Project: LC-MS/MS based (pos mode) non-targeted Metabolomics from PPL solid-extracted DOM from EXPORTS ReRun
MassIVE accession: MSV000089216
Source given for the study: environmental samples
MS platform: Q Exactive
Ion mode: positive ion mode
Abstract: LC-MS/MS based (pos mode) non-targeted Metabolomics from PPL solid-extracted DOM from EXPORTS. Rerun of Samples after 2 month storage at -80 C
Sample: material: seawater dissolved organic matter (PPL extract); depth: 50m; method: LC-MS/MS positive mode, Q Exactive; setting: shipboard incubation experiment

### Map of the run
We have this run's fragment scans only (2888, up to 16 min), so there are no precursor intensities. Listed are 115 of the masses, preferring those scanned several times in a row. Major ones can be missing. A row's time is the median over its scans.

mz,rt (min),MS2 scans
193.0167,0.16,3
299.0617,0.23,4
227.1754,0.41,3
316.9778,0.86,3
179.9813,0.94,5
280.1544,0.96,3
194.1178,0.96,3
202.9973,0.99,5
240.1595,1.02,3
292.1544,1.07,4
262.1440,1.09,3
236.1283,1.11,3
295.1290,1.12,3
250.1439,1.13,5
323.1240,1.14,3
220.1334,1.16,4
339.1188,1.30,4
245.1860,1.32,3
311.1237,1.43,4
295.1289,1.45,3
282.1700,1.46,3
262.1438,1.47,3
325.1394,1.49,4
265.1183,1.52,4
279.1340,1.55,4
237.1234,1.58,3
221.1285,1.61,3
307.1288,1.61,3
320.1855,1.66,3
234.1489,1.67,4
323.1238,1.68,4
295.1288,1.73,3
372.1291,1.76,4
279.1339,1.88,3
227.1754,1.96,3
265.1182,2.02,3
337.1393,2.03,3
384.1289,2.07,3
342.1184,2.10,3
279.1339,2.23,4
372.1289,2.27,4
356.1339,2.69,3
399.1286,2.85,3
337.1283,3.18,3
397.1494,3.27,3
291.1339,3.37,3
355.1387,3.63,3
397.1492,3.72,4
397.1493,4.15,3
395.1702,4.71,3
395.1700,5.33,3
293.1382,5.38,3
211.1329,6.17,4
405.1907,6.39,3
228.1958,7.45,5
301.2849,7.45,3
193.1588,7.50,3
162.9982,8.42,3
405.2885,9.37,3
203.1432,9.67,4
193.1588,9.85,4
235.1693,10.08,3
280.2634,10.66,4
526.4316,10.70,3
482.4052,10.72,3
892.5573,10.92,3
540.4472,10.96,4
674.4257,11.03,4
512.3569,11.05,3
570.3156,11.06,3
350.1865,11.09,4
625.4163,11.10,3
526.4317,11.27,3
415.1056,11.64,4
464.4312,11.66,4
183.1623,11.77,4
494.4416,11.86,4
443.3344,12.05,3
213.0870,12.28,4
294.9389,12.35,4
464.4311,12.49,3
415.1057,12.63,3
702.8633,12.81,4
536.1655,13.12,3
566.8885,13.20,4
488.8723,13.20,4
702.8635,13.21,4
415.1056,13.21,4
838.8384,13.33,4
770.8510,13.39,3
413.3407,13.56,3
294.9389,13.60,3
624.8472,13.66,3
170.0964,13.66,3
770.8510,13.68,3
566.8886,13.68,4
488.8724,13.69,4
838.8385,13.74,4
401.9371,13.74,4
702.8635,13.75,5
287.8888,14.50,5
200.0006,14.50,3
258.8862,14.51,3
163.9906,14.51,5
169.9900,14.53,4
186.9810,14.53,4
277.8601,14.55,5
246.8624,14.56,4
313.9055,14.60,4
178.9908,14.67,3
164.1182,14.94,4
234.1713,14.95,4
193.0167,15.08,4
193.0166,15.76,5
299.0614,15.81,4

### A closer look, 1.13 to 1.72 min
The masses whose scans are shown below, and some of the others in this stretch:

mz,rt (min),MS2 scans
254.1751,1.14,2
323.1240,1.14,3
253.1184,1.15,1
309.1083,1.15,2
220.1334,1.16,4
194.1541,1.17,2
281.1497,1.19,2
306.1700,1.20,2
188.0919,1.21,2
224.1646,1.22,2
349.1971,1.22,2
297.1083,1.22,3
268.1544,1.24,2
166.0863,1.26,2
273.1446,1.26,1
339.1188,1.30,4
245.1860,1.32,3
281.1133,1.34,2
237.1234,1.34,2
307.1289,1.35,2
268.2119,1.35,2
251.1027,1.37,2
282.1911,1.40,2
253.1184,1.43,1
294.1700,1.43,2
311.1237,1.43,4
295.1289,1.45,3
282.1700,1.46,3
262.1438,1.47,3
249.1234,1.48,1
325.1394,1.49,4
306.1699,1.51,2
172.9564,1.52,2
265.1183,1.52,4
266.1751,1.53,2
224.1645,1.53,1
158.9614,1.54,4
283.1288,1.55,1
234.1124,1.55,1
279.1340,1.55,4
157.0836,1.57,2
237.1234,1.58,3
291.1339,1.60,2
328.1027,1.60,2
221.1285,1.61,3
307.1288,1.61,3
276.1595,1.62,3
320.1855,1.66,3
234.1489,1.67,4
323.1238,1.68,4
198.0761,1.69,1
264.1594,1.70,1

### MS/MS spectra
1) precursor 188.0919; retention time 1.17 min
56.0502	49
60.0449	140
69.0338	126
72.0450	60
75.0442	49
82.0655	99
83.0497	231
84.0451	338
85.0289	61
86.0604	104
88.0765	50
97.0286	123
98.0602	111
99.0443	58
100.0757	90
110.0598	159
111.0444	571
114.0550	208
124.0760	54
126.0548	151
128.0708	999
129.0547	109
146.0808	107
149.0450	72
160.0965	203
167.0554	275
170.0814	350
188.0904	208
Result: The ion is C8H14NO4+. (p = 1.00). Class: Organooxygen compounds.
Peaks:
- 56.0502: C3H6N+
- 60.0449: C2H6NO+
- 69.0338: C4H5O+
- 72.0450: C3H6NO+
- 75.0442: C3H7O2+
- 82.0655: C5H8N+
- 83.0497: C5H7O+
- 84.0451: C4H6NO+
- 85.0289: C4H5O2+
- 86.0604: C4H8NO+
- 88.0765: C4H10NO+
- 97.0286: C5H5O2+
- 98.0602: C5H8NO+
- 99.0443: C5H7O2+
- 100.0757: C5H10NO+
- 110.0598: C6H8NO+
- 111.0444: C6H7O2+
- 114.0550: C5H8NO2+
- 124.0760: C7H10NO+
- 126.0548: C6H8NO2+
- 128.0708: C6H10NO2+
- 129.0547: C6H9O3+
- 146.0808: C6H12NO3+
- 160.0965: C7H14NO3+
- 170.0814: C8H12NO3+
- 188.0904: C8H14NO4+ precursor

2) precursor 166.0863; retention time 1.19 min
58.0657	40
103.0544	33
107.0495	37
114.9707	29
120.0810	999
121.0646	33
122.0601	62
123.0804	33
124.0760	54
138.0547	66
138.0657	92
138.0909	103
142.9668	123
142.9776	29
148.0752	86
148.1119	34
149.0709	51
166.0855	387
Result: The ion is C9H12NO2+. (p = 1.00).
Peaks:
- 120.0810: C8H10N+
- 122.0601: C7H8NO+
- 124.0760: C7H10NO+
- 138.0547: C7H8NO2+
- 138.0909: C8H12NO+
- 148.0752: C9H10NO+
- 166.0855: C9H12NO2+ precursor

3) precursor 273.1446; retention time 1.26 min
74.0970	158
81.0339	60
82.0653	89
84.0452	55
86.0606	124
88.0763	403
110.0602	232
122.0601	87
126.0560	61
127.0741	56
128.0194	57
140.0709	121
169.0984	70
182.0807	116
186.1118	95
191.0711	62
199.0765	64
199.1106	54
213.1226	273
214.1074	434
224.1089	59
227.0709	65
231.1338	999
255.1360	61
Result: The ion is C12H21N2O5+. (p = 0.99).
Peaks:
- 74.0970: C4H12N+
- 81.0339: C5H5O+
- 82.0653: C5H8N+
- 84.0452: C4H6NO+
- 86.0606: C4H8NO+
- 88.0763: C4H10NO+
- 110.0602: C6H8NO+
- 122.0601: C7H8NO+
- 126.0560: C6H8NO2+
- 140.0709: C7H10NO2+
- 169.0984: C8H13N2O2+
- 191.0711: C11H11O3+
- 214.1074: C10H16NO4+
- 231.1338: C10H19N2O4+

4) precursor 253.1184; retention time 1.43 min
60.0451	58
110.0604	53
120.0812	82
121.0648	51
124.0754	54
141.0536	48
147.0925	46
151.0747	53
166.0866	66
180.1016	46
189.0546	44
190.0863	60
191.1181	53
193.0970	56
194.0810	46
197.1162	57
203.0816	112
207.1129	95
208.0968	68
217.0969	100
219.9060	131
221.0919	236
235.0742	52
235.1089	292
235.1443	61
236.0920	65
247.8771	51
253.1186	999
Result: Likely formula C12H16N2O4 ([M+H]+, ion C12H17N2O4+). (p = 0.91).
Peaks:
- 60.0451: C2H6NO+
- 110.0604: C6H8NO+
- 120.0812: C8H10N+
- 121.0648: C8H9O+
- 124.0754: C7H10NO+
- 147.0925: C9H11N2+
- 166.0866: C9H12NO2+
- 180.1016: C10H14NO2+
- 189.0546: C11H9O3+
- 190.0863: C11H12NO2+
- 191.1181: C11H15N2O+
- 193.0970: C10H13N2O2+
- 194.0810: C10H12NO3+
- 203.0816: C11H11N2O2+
- 207.1129: C11H15N2O2+
- 208.0968: C11H14NO3+
- 217.0969: C12H13N2O2+
- 221.0919: C11H13N2O3+
- 235.1089: C12H15N2O3+
- 236.0920: C12H14NO4+
- 253.1186: C12H17N2O4+ precursor

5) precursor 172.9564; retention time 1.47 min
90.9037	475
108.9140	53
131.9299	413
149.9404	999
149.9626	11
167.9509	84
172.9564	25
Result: Likely inorganic or metal-containing ion. (p = 0.80)

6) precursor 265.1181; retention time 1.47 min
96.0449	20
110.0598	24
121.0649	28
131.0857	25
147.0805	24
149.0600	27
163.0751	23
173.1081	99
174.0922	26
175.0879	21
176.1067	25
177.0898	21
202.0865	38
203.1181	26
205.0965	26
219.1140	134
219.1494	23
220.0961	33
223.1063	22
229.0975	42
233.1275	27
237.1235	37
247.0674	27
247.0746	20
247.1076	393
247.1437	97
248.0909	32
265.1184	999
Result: The ion is C13H17N2O4+. (p = 0.99).
Peaks:
- 96.0449: C5H6NO+
- 110.0598: C6H8NO+
- 121.0649: C8H9O+
- 131.0857: C10H11+
- 147.0805: C10H11O+
- 149.0600: C9H9O2+
- 163.0751: C10H11O2+
- 173.1081: C11H13N2+
- 174.0922: C11H12NO+
- 175.0879: C10H11N2O+
- 176.1067: C11H14NO+
- 202.0865: C12H12NO2+
- 203.1181: C12H15N2O+
- 219.1140: C12H15N2O2+
- 229.0975: C13H13N2O2+
- 237.1235: C12H17N2O3+
- 247.1076: C13H15N2O3+
- 265.1184: C13H17N2O4+ precursor

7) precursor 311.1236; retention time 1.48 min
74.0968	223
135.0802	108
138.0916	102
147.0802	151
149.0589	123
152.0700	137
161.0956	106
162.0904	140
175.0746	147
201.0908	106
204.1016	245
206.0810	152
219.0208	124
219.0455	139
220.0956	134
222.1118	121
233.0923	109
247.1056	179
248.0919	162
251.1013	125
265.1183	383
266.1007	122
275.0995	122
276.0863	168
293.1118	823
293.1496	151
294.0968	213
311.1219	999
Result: Losses from the precursor: NH3 to 294.0968, H2O + NH3 to 276.0863, CH2O2 to 265.1183. Fragments with one fitting formula: 138.0916 C8H12NO+, 74.0968 C4H12N+. Formula: undetermined. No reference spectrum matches.

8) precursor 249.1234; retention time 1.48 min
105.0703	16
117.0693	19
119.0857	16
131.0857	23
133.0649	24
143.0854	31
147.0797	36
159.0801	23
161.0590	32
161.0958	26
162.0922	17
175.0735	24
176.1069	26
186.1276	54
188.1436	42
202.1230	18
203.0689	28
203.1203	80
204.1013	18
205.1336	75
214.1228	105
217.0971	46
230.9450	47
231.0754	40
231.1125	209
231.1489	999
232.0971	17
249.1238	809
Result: Tentative composition C13H17N2O3+.

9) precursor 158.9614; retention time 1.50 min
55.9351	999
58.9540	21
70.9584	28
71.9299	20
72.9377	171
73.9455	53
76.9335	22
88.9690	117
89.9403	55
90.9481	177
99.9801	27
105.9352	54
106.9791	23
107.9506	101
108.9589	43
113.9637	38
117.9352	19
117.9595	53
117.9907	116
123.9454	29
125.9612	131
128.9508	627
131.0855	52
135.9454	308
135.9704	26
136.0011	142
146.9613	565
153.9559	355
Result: Likely salt cluster ion. (p = 0.80)

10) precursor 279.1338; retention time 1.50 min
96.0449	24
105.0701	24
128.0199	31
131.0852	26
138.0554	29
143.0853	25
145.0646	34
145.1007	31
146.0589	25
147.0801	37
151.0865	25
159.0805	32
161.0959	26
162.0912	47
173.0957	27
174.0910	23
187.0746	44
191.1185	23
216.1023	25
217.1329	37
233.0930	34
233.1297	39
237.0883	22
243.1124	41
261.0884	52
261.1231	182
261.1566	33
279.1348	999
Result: Likely formula C14H18N2O4 ([M+H]+, ion C14H19N2O4+). (p = 0.80).
Peaks:
- 96.0449: C5H6NO+
- 105.0701: C8H9+
- 131.0852: C10H11+
- 138.0554: C7H8NO2+
- 143.0853: C11H11+
- 145.0646: C10H9O+
- 145.1007: C11H13+
- 147.0801: C10H11O+
- 151.0865: C8H11N2O+
- 159.0805: C11H11O+
- 161.0959: C11H13O+
- 162.0912: C10H12NO+
- 173.0957: C12H13O+
- 174.0910: C11H12NO+
- 191.1185: C11H15N2O+
- 216.1023: C13H14NO2+
- 233.0930: C12H13N2O3+
- 233.1297: C13H17N2O2+
- 237.0883: C11H13N2O4+
- 279.1348: C14H19N2O4+ precursor

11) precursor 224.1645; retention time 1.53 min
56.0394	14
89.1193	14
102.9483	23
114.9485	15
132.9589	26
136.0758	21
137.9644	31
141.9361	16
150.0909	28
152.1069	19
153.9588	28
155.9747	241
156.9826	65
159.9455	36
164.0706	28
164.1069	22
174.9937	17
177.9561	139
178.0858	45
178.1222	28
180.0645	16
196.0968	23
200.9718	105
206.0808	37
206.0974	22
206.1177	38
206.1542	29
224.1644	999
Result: Tentative composition C13H22NO2+. A better scan would help confirm this.

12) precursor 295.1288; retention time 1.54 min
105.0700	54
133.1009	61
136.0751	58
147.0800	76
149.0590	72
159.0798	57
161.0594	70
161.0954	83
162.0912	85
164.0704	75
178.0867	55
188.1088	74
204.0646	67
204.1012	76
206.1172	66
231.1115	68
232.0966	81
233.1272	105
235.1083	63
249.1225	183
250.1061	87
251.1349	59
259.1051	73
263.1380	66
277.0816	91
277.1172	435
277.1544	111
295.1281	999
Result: The ion is C14H19N2O5+. A better scan would help confirm this.

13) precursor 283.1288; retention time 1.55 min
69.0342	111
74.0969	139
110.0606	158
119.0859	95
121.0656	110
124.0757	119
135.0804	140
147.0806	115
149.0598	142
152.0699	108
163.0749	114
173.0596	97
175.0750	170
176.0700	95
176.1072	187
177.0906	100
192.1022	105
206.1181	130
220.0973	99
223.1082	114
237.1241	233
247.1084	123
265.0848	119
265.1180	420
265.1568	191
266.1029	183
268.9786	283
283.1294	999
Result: Tentative composition C13H19N2O5+. (p = 0.55).
Peaks:
- 69.0342: C4H5O+
- 74.0969: C4H12N+
- 110.0606: C6H8NO+
- 119.0859: C9H11+
- 121.0656: C8H9O+
- 124.0757: C7H10NO+
- 135.0804: C9H11O+
- 147.0806: C10H11O+
- 149.0598: C9H9O2+
- 163.0749: C10H11O2+
- 173.0596: C11H9O2+
- 175.0750: C11H11O2+
- 176.1072: C11H14NO+
- 177.0906: C11H13O2+
- 192.1022: C11H14NO2+
- 206.1181: C12H16NO2+
- 220.0973: C12H14NO3+
- 223.1082: C11H15N2O3+
- 237.1241: C12H17N2O3+
- 247.1084: C13H15N2O3+
- 266.1029: C13H16NO5+
- 283.1294: C13H19N2O5+ precursor

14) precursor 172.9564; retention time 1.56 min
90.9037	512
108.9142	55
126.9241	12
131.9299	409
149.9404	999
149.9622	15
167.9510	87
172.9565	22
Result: Likely inorganic or metal-containing ion. (p = 0.80)

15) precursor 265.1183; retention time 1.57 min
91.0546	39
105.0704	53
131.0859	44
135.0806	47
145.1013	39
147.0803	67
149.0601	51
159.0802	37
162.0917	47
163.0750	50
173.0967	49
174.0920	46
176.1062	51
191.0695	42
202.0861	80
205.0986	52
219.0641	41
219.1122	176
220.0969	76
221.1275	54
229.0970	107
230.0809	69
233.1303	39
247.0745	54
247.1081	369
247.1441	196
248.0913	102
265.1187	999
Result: The ion is C13H17N2O4+. (p = 0.99).
Peaks:
- 91.0546: C7H7+
- 105.0704: C8H9+
- 131.0859: C10H11+
- 135.0806: C9H11O+
- 145.1013: C11H13+
- 147.0803: C10H11O+
- 149.0601: C9H9O2+
- 159.0802: C11H11O+
- 162.0917: C10H12NO+
- 163.0750: C10H11O2+
- 173.0967: C12H13O+
- 174.0920: C11H12NO+
- 202.0861: C12H12NO2+
- 205.0986: C11H13N2O2+
- 220.0969: C12H14NO3+
- 229.0970: C13H13N2O2+
- 247.1081: C13H15N2O3+
- 265.1187: C13H17N2O4+ precursor

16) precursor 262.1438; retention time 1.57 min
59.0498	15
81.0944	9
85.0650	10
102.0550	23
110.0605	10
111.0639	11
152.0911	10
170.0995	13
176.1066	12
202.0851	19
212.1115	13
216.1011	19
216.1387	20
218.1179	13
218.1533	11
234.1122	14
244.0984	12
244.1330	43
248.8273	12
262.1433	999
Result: The ion is C15H20NO3+. (p = 0.98).
Peaks:
- 59.0498: C3H7O+
- 85.0650: C5H9O+
- 102.0550: C4H8NO2+
- 110.0605: C6H8NO+
- 176.1066: C11H14NO+
- 216.1387: C14H18NO+
- 218.1179: C13H16NO2+
- 244.1330: C15H18NO2+
- 262.1433: C15H20NO3+ precursor

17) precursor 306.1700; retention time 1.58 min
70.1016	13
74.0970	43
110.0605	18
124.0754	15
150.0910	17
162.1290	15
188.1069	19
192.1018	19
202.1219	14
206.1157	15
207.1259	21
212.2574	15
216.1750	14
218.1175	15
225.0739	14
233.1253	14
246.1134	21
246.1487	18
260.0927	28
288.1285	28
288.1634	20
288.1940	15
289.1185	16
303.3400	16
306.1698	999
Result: The ion is C17H24NO4+. (p = 0.93).
Peaks:
- 74.0970: C4H12N+
- 110.0605: C6H8NO+
- 124.0754: C7H10NO+
- 150.0910: C9H12NO+
- 162.1290: C11H16N+
- 188.1069: C12H14NO+
- 192.1018: C11H14NO2+
- 207.1259: C12H17NO2+•
- 216.1750: C15H22N+
- 218.1175: C13H16NO2+
- 246.1134: C14H16NO3+
- 246.1487: C15H20NO2+
- 306.1698: C17H24NO4+ precursor

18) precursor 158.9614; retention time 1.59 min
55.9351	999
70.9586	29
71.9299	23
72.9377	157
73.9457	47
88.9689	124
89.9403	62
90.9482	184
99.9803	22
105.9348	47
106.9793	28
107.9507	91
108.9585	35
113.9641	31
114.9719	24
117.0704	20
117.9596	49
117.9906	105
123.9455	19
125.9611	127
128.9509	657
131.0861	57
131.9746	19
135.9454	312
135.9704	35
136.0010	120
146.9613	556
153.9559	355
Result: Likely salt cluster ion. (p = 0.80)

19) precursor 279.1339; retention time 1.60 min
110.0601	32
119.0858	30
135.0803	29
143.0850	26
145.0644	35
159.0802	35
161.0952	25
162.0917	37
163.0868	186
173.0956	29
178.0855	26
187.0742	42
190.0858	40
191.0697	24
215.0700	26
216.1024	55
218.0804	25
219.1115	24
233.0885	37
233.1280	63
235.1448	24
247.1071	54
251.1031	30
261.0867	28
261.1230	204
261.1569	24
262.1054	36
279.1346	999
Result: Likely formula C14H18N2O4 ([M+H]+, ion C14H19N2O4+).

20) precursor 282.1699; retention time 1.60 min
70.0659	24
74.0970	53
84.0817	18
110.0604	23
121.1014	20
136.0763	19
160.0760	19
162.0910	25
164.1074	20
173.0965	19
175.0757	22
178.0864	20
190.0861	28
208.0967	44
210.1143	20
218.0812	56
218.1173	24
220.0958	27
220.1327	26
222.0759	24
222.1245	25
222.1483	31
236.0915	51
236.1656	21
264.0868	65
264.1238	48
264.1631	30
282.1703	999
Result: The ion is C15H24NO4+.

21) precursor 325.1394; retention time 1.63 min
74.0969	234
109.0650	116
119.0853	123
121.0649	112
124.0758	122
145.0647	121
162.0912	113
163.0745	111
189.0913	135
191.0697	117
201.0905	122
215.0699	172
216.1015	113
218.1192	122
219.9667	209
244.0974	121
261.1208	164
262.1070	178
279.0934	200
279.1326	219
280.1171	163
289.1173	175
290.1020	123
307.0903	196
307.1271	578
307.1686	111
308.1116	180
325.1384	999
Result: Losses from the precursor: H2O + NH3 to 290.1020. Fragments with one fitting formula: 124.0758 C7H10NO+, 121.0649 C8H9O+, 109.0650 C7H9O+, 74.0969 C4H12N+. Formula: undetermined. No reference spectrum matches.

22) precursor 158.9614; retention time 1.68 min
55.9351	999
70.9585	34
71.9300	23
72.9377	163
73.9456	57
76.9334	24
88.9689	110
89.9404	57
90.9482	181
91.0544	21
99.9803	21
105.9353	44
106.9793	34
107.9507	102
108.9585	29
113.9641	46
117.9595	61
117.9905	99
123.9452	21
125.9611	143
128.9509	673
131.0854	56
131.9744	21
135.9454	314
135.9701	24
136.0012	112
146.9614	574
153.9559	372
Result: Likely salt cluster ion. (p = 0.80)

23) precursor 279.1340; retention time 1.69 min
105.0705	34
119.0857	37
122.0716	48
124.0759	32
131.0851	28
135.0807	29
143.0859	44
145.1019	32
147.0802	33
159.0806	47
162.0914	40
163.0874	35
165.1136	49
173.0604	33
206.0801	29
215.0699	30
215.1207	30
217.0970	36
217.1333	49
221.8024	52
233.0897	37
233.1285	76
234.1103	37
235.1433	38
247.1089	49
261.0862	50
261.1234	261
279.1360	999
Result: Likely formula C14H18N2O4 ([M+H]+, ion C14H19N2O4+). (p = 0.79).
Peaks:
- 105.0705: C8H9+
- 119.0857: C9H11+
- 124.0759: C7H10NO+
- 131.0851: C10H11+
- 135.0807: C9H11O+
- 143.0859: C11H11+
- 145.1019: C11H13+
- 147.0802: C10H11O+
- 159.0806: C11H11O+
- 162.0914: C10H12NO+
- 163.0874: C9H11N2O+
- 173.0604: C11H9O2+
- 217.0970: C12H13N2O2+
- 217.1333: C13H17N2O+
- 233.1285: C13H17N2O2+
- 247.1089: C13H15N2O3+
- 261.1234: C14H17N2O3+
- 279.1360: C14H19N2O4+ precursor

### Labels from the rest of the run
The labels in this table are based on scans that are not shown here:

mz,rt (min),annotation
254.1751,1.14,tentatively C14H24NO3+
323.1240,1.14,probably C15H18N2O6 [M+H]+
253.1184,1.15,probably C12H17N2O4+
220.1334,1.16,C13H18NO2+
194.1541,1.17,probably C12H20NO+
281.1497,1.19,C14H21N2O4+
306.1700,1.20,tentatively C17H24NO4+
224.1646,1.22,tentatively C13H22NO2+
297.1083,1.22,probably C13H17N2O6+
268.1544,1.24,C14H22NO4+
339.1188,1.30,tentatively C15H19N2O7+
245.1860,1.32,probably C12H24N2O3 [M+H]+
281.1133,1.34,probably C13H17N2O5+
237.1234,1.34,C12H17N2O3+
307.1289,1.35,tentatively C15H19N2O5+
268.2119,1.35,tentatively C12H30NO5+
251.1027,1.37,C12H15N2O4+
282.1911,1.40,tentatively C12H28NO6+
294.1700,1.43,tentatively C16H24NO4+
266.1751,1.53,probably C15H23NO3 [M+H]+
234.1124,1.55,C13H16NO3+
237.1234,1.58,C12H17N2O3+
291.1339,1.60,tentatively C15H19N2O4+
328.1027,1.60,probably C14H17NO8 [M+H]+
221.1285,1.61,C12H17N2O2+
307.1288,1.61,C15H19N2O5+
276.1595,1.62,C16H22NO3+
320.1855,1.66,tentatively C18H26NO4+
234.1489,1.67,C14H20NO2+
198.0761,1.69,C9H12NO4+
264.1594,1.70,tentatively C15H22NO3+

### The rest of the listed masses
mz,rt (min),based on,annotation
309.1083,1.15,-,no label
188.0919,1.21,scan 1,C8H14NO4+
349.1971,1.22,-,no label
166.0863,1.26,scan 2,C9H12NO2+
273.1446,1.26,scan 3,C12H21N2O5+
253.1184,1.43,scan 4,probably C12H16N2O4 [M+H]+
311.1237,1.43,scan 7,no label
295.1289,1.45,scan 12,probably C14H19N2O5+
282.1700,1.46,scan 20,probably C15H24NO4+
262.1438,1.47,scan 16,C15H20NO3+
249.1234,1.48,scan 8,tentatively C13H17N2O3+
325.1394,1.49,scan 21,no label
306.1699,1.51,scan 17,C17H24NO4+
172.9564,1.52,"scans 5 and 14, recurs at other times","probably an inorganic or metal-containing ion (perhaps background, or a peak's tail)"
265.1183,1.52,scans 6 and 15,C13H17N2O4+
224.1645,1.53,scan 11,tentatively C13H22NO2+
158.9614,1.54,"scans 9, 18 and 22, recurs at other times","probably a salt cluster ion (perhaps background, or a peak's tail)"
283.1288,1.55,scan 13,tentatively C13H19N2O5+
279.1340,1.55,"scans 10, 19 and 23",probably C14H18N2O4 [M+H]+
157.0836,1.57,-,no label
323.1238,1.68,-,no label